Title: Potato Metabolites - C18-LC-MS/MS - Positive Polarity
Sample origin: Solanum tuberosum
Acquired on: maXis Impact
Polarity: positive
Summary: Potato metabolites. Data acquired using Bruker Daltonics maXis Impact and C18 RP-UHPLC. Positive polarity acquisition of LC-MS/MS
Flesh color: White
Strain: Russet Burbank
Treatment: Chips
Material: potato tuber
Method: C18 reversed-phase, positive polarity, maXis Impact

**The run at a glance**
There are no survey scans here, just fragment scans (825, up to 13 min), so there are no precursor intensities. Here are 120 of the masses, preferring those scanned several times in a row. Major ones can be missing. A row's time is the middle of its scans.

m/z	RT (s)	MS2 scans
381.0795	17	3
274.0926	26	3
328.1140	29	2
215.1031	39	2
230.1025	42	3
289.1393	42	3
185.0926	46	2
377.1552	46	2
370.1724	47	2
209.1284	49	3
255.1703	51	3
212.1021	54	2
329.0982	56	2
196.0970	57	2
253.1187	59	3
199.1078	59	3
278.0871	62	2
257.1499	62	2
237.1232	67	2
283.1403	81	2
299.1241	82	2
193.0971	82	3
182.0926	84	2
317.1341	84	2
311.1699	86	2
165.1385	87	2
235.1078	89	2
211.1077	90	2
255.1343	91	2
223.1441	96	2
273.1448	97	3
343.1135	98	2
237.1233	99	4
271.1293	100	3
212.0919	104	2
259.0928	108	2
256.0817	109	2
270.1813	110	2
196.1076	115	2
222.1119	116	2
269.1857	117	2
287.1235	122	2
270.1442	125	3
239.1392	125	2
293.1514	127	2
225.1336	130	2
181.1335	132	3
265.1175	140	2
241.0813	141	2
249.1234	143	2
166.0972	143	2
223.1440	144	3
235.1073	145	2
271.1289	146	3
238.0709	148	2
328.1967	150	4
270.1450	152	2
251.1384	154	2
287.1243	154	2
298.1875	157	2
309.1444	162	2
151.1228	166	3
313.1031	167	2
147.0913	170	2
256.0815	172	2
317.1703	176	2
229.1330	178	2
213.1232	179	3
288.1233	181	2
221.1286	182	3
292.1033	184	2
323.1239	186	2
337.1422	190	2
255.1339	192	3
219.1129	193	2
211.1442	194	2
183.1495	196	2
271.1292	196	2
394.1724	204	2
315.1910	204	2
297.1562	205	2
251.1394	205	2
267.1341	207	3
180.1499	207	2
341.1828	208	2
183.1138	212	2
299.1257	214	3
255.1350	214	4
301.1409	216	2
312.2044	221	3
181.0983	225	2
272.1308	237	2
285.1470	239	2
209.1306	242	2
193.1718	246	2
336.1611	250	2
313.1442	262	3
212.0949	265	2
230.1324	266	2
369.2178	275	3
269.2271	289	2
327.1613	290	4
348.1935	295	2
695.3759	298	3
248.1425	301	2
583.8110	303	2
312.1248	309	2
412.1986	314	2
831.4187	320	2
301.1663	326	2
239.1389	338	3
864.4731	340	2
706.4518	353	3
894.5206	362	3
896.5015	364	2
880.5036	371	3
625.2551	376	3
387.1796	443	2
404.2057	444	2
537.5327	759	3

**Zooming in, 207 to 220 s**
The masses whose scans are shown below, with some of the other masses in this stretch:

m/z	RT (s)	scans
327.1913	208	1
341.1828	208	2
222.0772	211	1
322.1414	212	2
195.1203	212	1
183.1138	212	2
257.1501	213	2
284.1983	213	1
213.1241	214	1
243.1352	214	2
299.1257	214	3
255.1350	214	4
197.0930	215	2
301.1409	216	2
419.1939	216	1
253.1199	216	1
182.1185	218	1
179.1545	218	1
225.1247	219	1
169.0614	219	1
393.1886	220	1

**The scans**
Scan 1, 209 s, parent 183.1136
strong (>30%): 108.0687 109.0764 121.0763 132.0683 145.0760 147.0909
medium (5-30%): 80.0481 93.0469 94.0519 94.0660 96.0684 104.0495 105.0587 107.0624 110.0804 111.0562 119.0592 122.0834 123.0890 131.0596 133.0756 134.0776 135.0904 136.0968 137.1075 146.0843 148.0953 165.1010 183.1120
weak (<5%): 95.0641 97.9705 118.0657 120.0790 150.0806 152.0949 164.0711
Ion C9H15N2O2+, likely [M+H]+ of C9H14N2O2; structure open. (p = 0.97). Likely class: Diazines.
Annotated peaks:
- 183.1120 C9H15N2O2+ (precursor)
- 165.1010 C9H13N2O+ loss of H2O
- 146.0843 C9H10N2+•
- 137.1075 C8H13N2+ loss of CH2O2
- 133.0756 C8H9N2+
- 132.0683 C8H8N2+•
- 131.0596 C8H7N2+
- 122.0834 C7H10N2+•
- 121.0763 C7H9N2+ loss of C2H6O2
- 119.0592 C7H7N2+
- 111.0562 C5H7N2O+ loss of C4H8O
- 109.0764 C6H9N2+ loss of C3H6O2
- 108.0687 C6H8N2+•
- 104.0495 C7H6N+
- 94.0660 C6H8N+ loss of C3H7NO2
- 94.0519 C5H6N2+•

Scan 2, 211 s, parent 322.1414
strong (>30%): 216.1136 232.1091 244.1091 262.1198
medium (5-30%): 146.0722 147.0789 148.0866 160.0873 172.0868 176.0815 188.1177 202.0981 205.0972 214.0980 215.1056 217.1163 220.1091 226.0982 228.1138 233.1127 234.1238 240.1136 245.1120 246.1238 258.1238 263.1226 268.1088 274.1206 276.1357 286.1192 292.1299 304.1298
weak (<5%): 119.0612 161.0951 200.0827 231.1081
Ion C15H20N3O5+, likely [M+H]+ of C15H19N3O5; structure open.

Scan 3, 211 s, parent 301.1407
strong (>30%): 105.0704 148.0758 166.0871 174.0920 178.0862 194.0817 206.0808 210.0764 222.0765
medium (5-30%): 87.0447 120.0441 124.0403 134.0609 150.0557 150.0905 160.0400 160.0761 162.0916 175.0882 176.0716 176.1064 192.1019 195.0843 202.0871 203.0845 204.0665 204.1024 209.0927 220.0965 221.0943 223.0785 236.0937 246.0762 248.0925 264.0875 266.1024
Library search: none. Formula candidates: C13H21N2O6+, score 0.12. Precursor loses H2O + NH3 to 266.1024, C3H9NO2 to 210.0764. By mass alone: 124.0403 C6H6NO2+, 105.0704 C8H9+, 87.0447 C4H7O2+.

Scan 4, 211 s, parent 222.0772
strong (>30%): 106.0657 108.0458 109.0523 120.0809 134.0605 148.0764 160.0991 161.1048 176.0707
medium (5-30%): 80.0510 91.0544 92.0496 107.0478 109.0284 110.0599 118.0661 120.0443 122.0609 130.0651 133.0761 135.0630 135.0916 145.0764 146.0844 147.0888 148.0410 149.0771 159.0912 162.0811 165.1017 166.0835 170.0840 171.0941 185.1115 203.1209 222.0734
Ion C11H12NO4+, likely [M+H]+ of C11H11NO4; structure open. (p = 0.81).
Annotated peaks:
- 222.0734 C11H12NO4+ (precursor)
- 176.0707 C10H10NO2+ loss of CH2O2
- 148.0764 C9H10NO+ loss of C2H2O3
- 134.0605 C8H8NO+ loss of C3H4O3
- 130.0651 C9H8N+ loss of C2H4O4
- 122.0609 C7H8NO+
- 120.0809 C8H10N+
- 120.0443 C7H6NO+
- 118.0661 C8H8N+
- 110.0599 C6H8NO+
- 109.0523 C6H7NO+•
- 109.0284 C6H5O2+
- 106.0657 C7H8N+
- 92.0496 C6H6N+
- 91.0544 C7H7+
Ranked candidates for C11H11NO4 [M+H]+:
- 1-(4-hydroxyphenyl)-5-oxopyrrolidine-2-carboxylic acid, O=C(O)C1CCC(=O)N1c1ccc(O)cc1: 37%
- something else: 63%

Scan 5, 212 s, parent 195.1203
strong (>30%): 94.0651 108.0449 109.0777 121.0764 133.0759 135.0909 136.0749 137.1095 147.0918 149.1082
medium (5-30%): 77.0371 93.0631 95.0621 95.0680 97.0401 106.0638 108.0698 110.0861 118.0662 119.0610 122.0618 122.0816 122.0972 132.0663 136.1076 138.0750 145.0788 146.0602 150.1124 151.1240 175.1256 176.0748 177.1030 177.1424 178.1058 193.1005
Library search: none. No confident formula.

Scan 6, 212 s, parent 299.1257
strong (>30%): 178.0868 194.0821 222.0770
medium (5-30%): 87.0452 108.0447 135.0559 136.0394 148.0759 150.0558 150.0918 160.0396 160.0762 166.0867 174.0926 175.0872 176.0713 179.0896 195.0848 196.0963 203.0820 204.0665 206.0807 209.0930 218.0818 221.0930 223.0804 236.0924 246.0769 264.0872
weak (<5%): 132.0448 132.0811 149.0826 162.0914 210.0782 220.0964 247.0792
Best ion formula, uncertain: C13H19N2O6+. (p = 0.81).
Annotated peaks:
- 264.0872 C13H14NO5+ loss of H2O + NH3
- 246.0769 C13H12NO4+ loss of 2 H2O + NH3
- 236.0924 C12H14NO4+ loss of CH5NO2
- 222.0770 C11H12NO4+ loss of C2H7NO2
- 221.0930 C11H13N2O3+ loss of C2H6O3
- 218.0818 C12H12NO3+
- 209.0930 C10H13N2O3+ loss of C3H6O3
- 206.0807 C11H12NO3+ loss of C2H7NO3
- 204.0665 C11H10NO3+
- 203.0820 C11H11N2O2+
- 196.0963 C10H14NO3+
- 194.0821 C10H12NO3+
- 178.0868 C10H12NO2+
- 176.0713 C10H10NO2+
- 175.0872 C10H11N2O+
- 174.0926 C11H12NO+
- 166.0867 C9H12NO2+
- 162.0914 C10H12NO+
- 160.0762 C10H10NO+
- 160.0396 C9H6NO2+
- 150.0918 C9H12NO+
- 150.0558 C8H8NO2+
- 148.0759 C9H10NO+
- 136.0394 C7H6NO2+
- 135.0559 C7H7N2O+
- 132.0811 C9H10N+
- 132.0448 C8H6NO+
- 108.0447 C6H6NO+
- 87.0452 C4H7O2+

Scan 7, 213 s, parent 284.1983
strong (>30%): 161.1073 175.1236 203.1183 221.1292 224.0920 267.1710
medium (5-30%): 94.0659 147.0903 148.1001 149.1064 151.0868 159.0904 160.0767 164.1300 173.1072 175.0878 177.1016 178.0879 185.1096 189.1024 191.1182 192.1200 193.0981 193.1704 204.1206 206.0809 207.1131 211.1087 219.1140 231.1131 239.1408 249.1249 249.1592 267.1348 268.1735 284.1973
Best ion formula, uncertain: C14H26N3O3+. A better scan would help confirm this. (p = 0.76).
Annotated peaks:
- 284.1973 C14H26N3O3+ (precursor)
- 267.1710 C14H23N2O3+ loss of NH3
- 249.1592 C14H21N2O2+ loss of H2O + NH3
- 221.1292 C12H17N2O2+
- 211.1087 C10H15N2O3+ loss of C4H11N
- 207.1131 C11H15N2O2+
- 203.1183 C12H15N2O+
- 193.1704 C12H21N2+ loss of C2H5NO3
- 191.1182 C11H15N2O+
- 189.1024 C11H13N2O+
- 175.1236 C11H15N2+
- 173.1072 C11H13N2+
- 151.0868 C8H11N2O+
- 149.1064 C9H13N2+
- 148.1001 C9H12N2+•
- 94.0659 C6H8N+

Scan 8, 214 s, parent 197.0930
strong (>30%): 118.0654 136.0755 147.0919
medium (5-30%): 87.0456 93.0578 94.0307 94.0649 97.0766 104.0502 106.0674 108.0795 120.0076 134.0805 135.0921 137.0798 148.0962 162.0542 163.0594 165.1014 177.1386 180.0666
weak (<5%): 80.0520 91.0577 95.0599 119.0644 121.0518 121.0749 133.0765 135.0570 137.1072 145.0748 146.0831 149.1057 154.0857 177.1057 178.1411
Ion C9H13N2O3+, likely [M+H]+ of C9H12N2O3; structure open. (p = 0.86).
Annotated peaks:
- 180.0666 C9H10NO3+ loss of NH3
- 162.0542 C9H8NO2+ loss of H2O + NH3
- 136.0755 C8H10NO+ loss of CH3NO2
- 133.0765 C8H9N2+ loss of CH2O2 + H2O
- 121.0749 C7H9N2+ loss of C2H4O3
- 118.0654 C8H8N+ loss of CH5NO3
- 108.0795 C7H10N+ loss of C2H3NO3
- 104.0502 C7H6N+ loss of C2H7NO3
- 97.0766 C5H9N2+
- 95.0599 C5H7N2+
- 94.0649 C6H8N+

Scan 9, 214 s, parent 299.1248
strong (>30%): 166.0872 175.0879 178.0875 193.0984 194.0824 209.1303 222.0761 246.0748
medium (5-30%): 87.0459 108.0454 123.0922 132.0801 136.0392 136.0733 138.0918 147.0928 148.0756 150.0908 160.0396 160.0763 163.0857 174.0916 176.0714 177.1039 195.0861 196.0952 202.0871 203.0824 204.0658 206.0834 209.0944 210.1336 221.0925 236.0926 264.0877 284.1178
Best ion formula, uncertain: C13H19N2O6+. (p = 0.67).
Annotated peaks:
- 264.0877 C13H14NO5+ loss of H2O + NH3
- 246.0748 C13H12NO4+ loss of 2 H2O + NH3
- 236.0926 C12H14NO4+ loss of CH5NO2
- 222.0761 C11H12NO4+ loss of C2H7NO2
- 221.0925 C11H13N2O3+ loss of C2H6O3
- 204.0658 C11H10NO3+
- 203.0824 C11H11N2O2+
- 202.0871 C12H12NO2+
- 196.0952 C10H14NO3+
- 194.0824 C10H12NO3+
- 193.0984 C10H13N2O2+
- 178.0875 C10H12NO2+
- 176.0714 C10H10NO2+
- 174.0916 C11H12NO+
- 166.0872 C9H12NO2+
- 163.0857 C9H11N2O+
- 160.0763 C10H10NO+
- 160.0396 C9H6NO2+
- 150.0908 C9H12NO+
- 148.0756 C9H10NO+
- 138.0918 C8H12NO+
- 136.0392 C7H6NO2+
- 132.0801 C9H10N+
- 123.0922 C7H11N2+
- 108.0454 C6H6NO+

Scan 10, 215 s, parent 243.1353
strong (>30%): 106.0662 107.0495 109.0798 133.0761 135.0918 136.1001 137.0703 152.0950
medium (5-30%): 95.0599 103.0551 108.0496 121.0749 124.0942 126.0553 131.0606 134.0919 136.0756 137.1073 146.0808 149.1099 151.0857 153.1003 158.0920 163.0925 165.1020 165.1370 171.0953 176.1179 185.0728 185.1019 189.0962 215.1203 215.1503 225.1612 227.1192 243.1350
Ion C11H19N2O4+, likely [M+H]+ of C11H18N2O4; structure open. A better scan would help confirm this. (p = 0.88).
Annotated peaks:
- 243.1350 C11H19N2O4+ (precursor)
- 165.1020 C9H13N2O+ loss of C2H6O3
- 152.0950 C8H12N2O+•
- 151.0857 C8H11N2O+ loss of C3H8O3
- 146.0808 C6H12NO3+ loss of C5H7NO
- 137.1073 C8H13N2+
- 137.0703 C7H9N2O+
- 136.1001 C8H12N2+•
- 136.0756 C8H10NO+
- 133.0761 C8H9N2+
- 131.0606 C8H7N2+
- 126.0553 C6H8NO2+
- 121.0749 C7H9N2+
- 107.0495 C7H7O+
- 106.0662 C7H8N+
- 103.0551 C8H7+
- 95.0599 C5H7N2+

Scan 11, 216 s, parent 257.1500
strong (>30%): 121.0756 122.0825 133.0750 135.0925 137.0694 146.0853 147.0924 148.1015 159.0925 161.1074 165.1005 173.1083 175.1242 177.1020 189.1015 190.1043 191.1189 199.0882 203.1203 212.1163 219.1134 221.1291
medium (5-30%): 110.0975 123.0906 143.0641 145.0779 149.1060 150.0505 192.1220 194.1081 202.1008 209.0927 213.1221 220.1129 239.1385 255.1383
Ion C12H21N2O4+, likely [M+H]+ of C12H20N2O4; structure open. (p = 0.87). Likely class: Diazines. A better scan would help confirm this.
Annotated peaks:
- 239.1385 C12H19N2O3+ loss of H2O
- 221.1291 C12H17N2O2+ loss of 2 H2O
- 213.1221 C10H17N2O3+ loss of C2H4O
- 212.1163 C10H16N2O3+•
- 209.0927 C10H13N2O3+
- 191.1189 C11H15N2O+
- 189.1015 C11H13N2O+
- 177.1020 C10H13N2O+
- 175.1242 C11H15N2+
- 173.1083 C11H13N2+
- 161.1074 C10H13N2+
- 159.0925 C10H11N2+
- 133.0750 C8H9N2+
- 123.0906 C7H11N2+
- 121.0756 C7H9N2+
- 110.0975 C7H12N+
Ranked candidates for C12H20N2O4 [M+H]+:
- 4-[5-(3,4-dihydroxybutyl)pyrazin-2-yl]butane-1,2-diol, OCC(O)CCc1cnc(CCC(O)CO)cn1: 20%
- something else: 80%

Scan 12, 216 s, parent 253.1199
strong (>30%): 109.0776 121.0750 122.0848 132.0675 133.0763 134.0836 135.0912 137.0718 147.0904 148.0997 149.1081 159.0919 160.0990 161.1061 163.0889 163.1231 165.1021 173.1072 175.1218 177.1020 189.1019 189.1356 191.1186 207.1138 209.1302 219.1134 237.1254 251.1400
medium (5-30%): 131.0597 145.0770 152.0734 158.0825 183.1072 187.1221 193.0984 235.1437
Best ion formula, uncertain: C12H17N2O4+. Another ion of the same compound would help confirm this. (p = 0.58).
Annotated peaks:
- 207.1138 C11H15N2O2+ loss of CH2O2
- 193.0984 C10H13N2O2+ loss of C2H4O2
- 191.1186 C11H15N2O+ loss of CH2O3
- 189.1019 C11H13N2O+ loss of CH2O2 + H2O
- 177.1020 C10H13N2O+ loss of C2H4O3
- 175.1218 C11H15N2+ loss of CH2O4
- 173.1072 C11H13N2+ loss of CH4O4
- 165.1021 C9H13N2O+ loss of C3H4O3
- 163.1231 C10H15N2+ loss of C2H2O4
- 161.1061 C10H13N2+ loss of C2H4O4
- 160.0990 C10H12N2+•
- 159.0919 C10H11N2+ loss of C2H6O4
- 158.0825 C10H10N2+•
- 149.1081 C9H13N2+
- 148.0997 C9H12N2+•
- 145.0770 C9H9N2+
- 137.0718 C7H9N2O+
- 134.0836 C8H10N2+•
- 133.0763 C8H9N2+
- 132.0675 C8H8N2+•
- 131.0597 C8H7N2+
- 122.0848 C7H10N2+•
- 121.0750 C7H9N2+

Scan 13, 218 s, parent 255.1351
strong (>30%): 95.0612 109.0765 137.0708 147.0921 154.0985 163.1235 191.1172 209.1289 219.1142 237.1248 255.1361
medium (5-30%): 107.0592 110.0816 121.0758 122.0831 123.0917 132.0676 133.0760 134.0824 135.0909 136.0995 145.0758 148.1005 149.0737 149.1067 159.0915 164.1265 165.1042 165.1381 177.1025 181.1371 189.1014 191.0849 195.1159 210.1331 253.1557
Best ion formula, uncertain: C12H19N2O4+. (p = 0.72).
Annotated peaks:
- 255.1361 C12H19N2O4+ (precursor)
- 237.1248 C12H17N2O3+ loss of H2O
- 219.1142 C12H15N2O2+ loss of 2 H2O
- 209.1289 C11H17N2O2+ loss of CH2O2
- 191.1172 C11H15N2O+ loss of CH2O2 + H2O
- 189.1014 C11H13N2O+
- 177.1025 C10H13N2O+ loss of C2H6O3
- 165.1381 C10H17N2+ loss of C2H2O4
- 163.1235 C10H15N2+ loss of C2H4O4
- 159.0915 C10H11N2+
- 149.1067 C9H13N2+
- 148.1005 C9H12N2+•
- 145.0758 C9H9N2+
- 137.0708 C7H9N2O+
- 136.0995 C8H12N2+•
- 133.0760 C8H9N2+
- 132.0676 C8H8N2+•
- 123.0917 C7H11N2+
- 122.0831 C7H10N2+•
- 121.0758 C7H9N2+
- 109.0765 C6H9N2+
- 107.0592 C6H7N2+
- 95.0612 C5H7N2+

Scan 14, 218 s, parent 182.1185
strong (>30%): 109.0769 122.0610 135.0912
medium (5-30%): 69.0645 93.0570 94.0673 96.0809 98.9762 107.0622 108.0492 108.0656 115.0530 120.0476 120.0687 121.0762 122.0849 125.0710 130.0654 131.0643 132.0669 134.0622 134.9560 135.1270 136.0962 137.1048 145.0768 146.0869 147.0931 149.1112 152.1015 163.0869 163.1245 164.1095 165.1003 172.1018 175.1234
Best ion formula, uncertain: C10H16NO2+. Much of the strong signal is not assigned to this ion.

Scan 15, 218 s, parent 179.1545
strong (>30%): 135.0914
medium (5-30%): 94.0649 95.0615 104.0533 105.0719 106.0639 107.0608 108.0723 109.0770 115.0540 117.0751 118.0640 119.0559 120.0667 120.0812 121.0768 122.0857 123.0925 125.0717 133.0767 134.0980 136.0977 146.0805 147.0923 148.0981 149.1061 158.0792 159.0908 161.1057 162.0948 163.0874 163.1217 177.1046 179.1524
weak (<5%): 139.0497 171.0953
Ion C11H19N2+, likely [M+H]+ of C11H18N2; structure open. (p = 0.83).
Annotated peaks:
- 179.1524 C11H19N2+ (precursor)
- 163.1217 C10H15N2+ loss of CH4
- 149.1061 C9H13N2+ loss of C2H6
- 123.0925 C7H11N2+ loss of C4H8
- 121.0768 C7H9N2+ loss of C4H10
- 120.0812 C8H10N+ loss of C3H9N
- 109.0770 C6H9N2+ loss of C5H10
- 107.0608 C6H7N2+ loss of C5H12
- 106.0639 C7H8N+ loss of C4H11N
- 95.0615 C5H7N2+ loss of C6H12
- 94.0649 C6H8N+ loss of C5H11N
Ranked candidates for C11H18N2 [M+H]+:
- Cc1cnc(C)c(CCC(C)C)n1: 7%
- CCC(C)c1cnc(C(C)C)cn1: 4%
- something else: 89%

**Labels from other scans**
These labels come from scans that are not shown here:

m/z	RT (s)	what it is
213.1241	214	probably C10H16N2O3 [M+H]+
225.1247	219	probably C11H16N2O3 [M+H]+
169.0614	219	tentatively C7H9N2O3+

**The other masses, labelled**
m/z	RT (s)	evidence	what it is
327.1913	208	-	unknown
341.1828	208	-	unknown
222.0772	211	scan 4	probably C11H11NO4 [M+H]+
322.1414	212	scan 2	probably C15H19N3O5 [M+H]+
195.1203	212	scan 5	unknown
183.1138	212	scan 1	probably C9H14N2O2 [M+H]+
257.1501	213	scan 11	probably C12H20N2O4 [M+H]+
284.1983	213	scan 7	tentatively C14H26N3O3+
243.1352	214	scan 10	probably C11H18N2O4 [M+H]+
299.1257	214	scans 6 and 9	tentatively C13H19N2O6+
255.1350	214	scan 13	tentatively C12H19N2O4+
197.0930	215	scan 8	probably C9H12N2O3 [M+H]+
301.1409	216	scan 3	unknown
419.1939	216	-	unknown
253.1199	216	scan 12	tentatively C12H17N2O4+
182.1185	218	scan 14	tentatively C10H16NO2+ (the spectrum may be mixed)
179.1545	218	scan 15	probably C11H18N2 [M+H]+
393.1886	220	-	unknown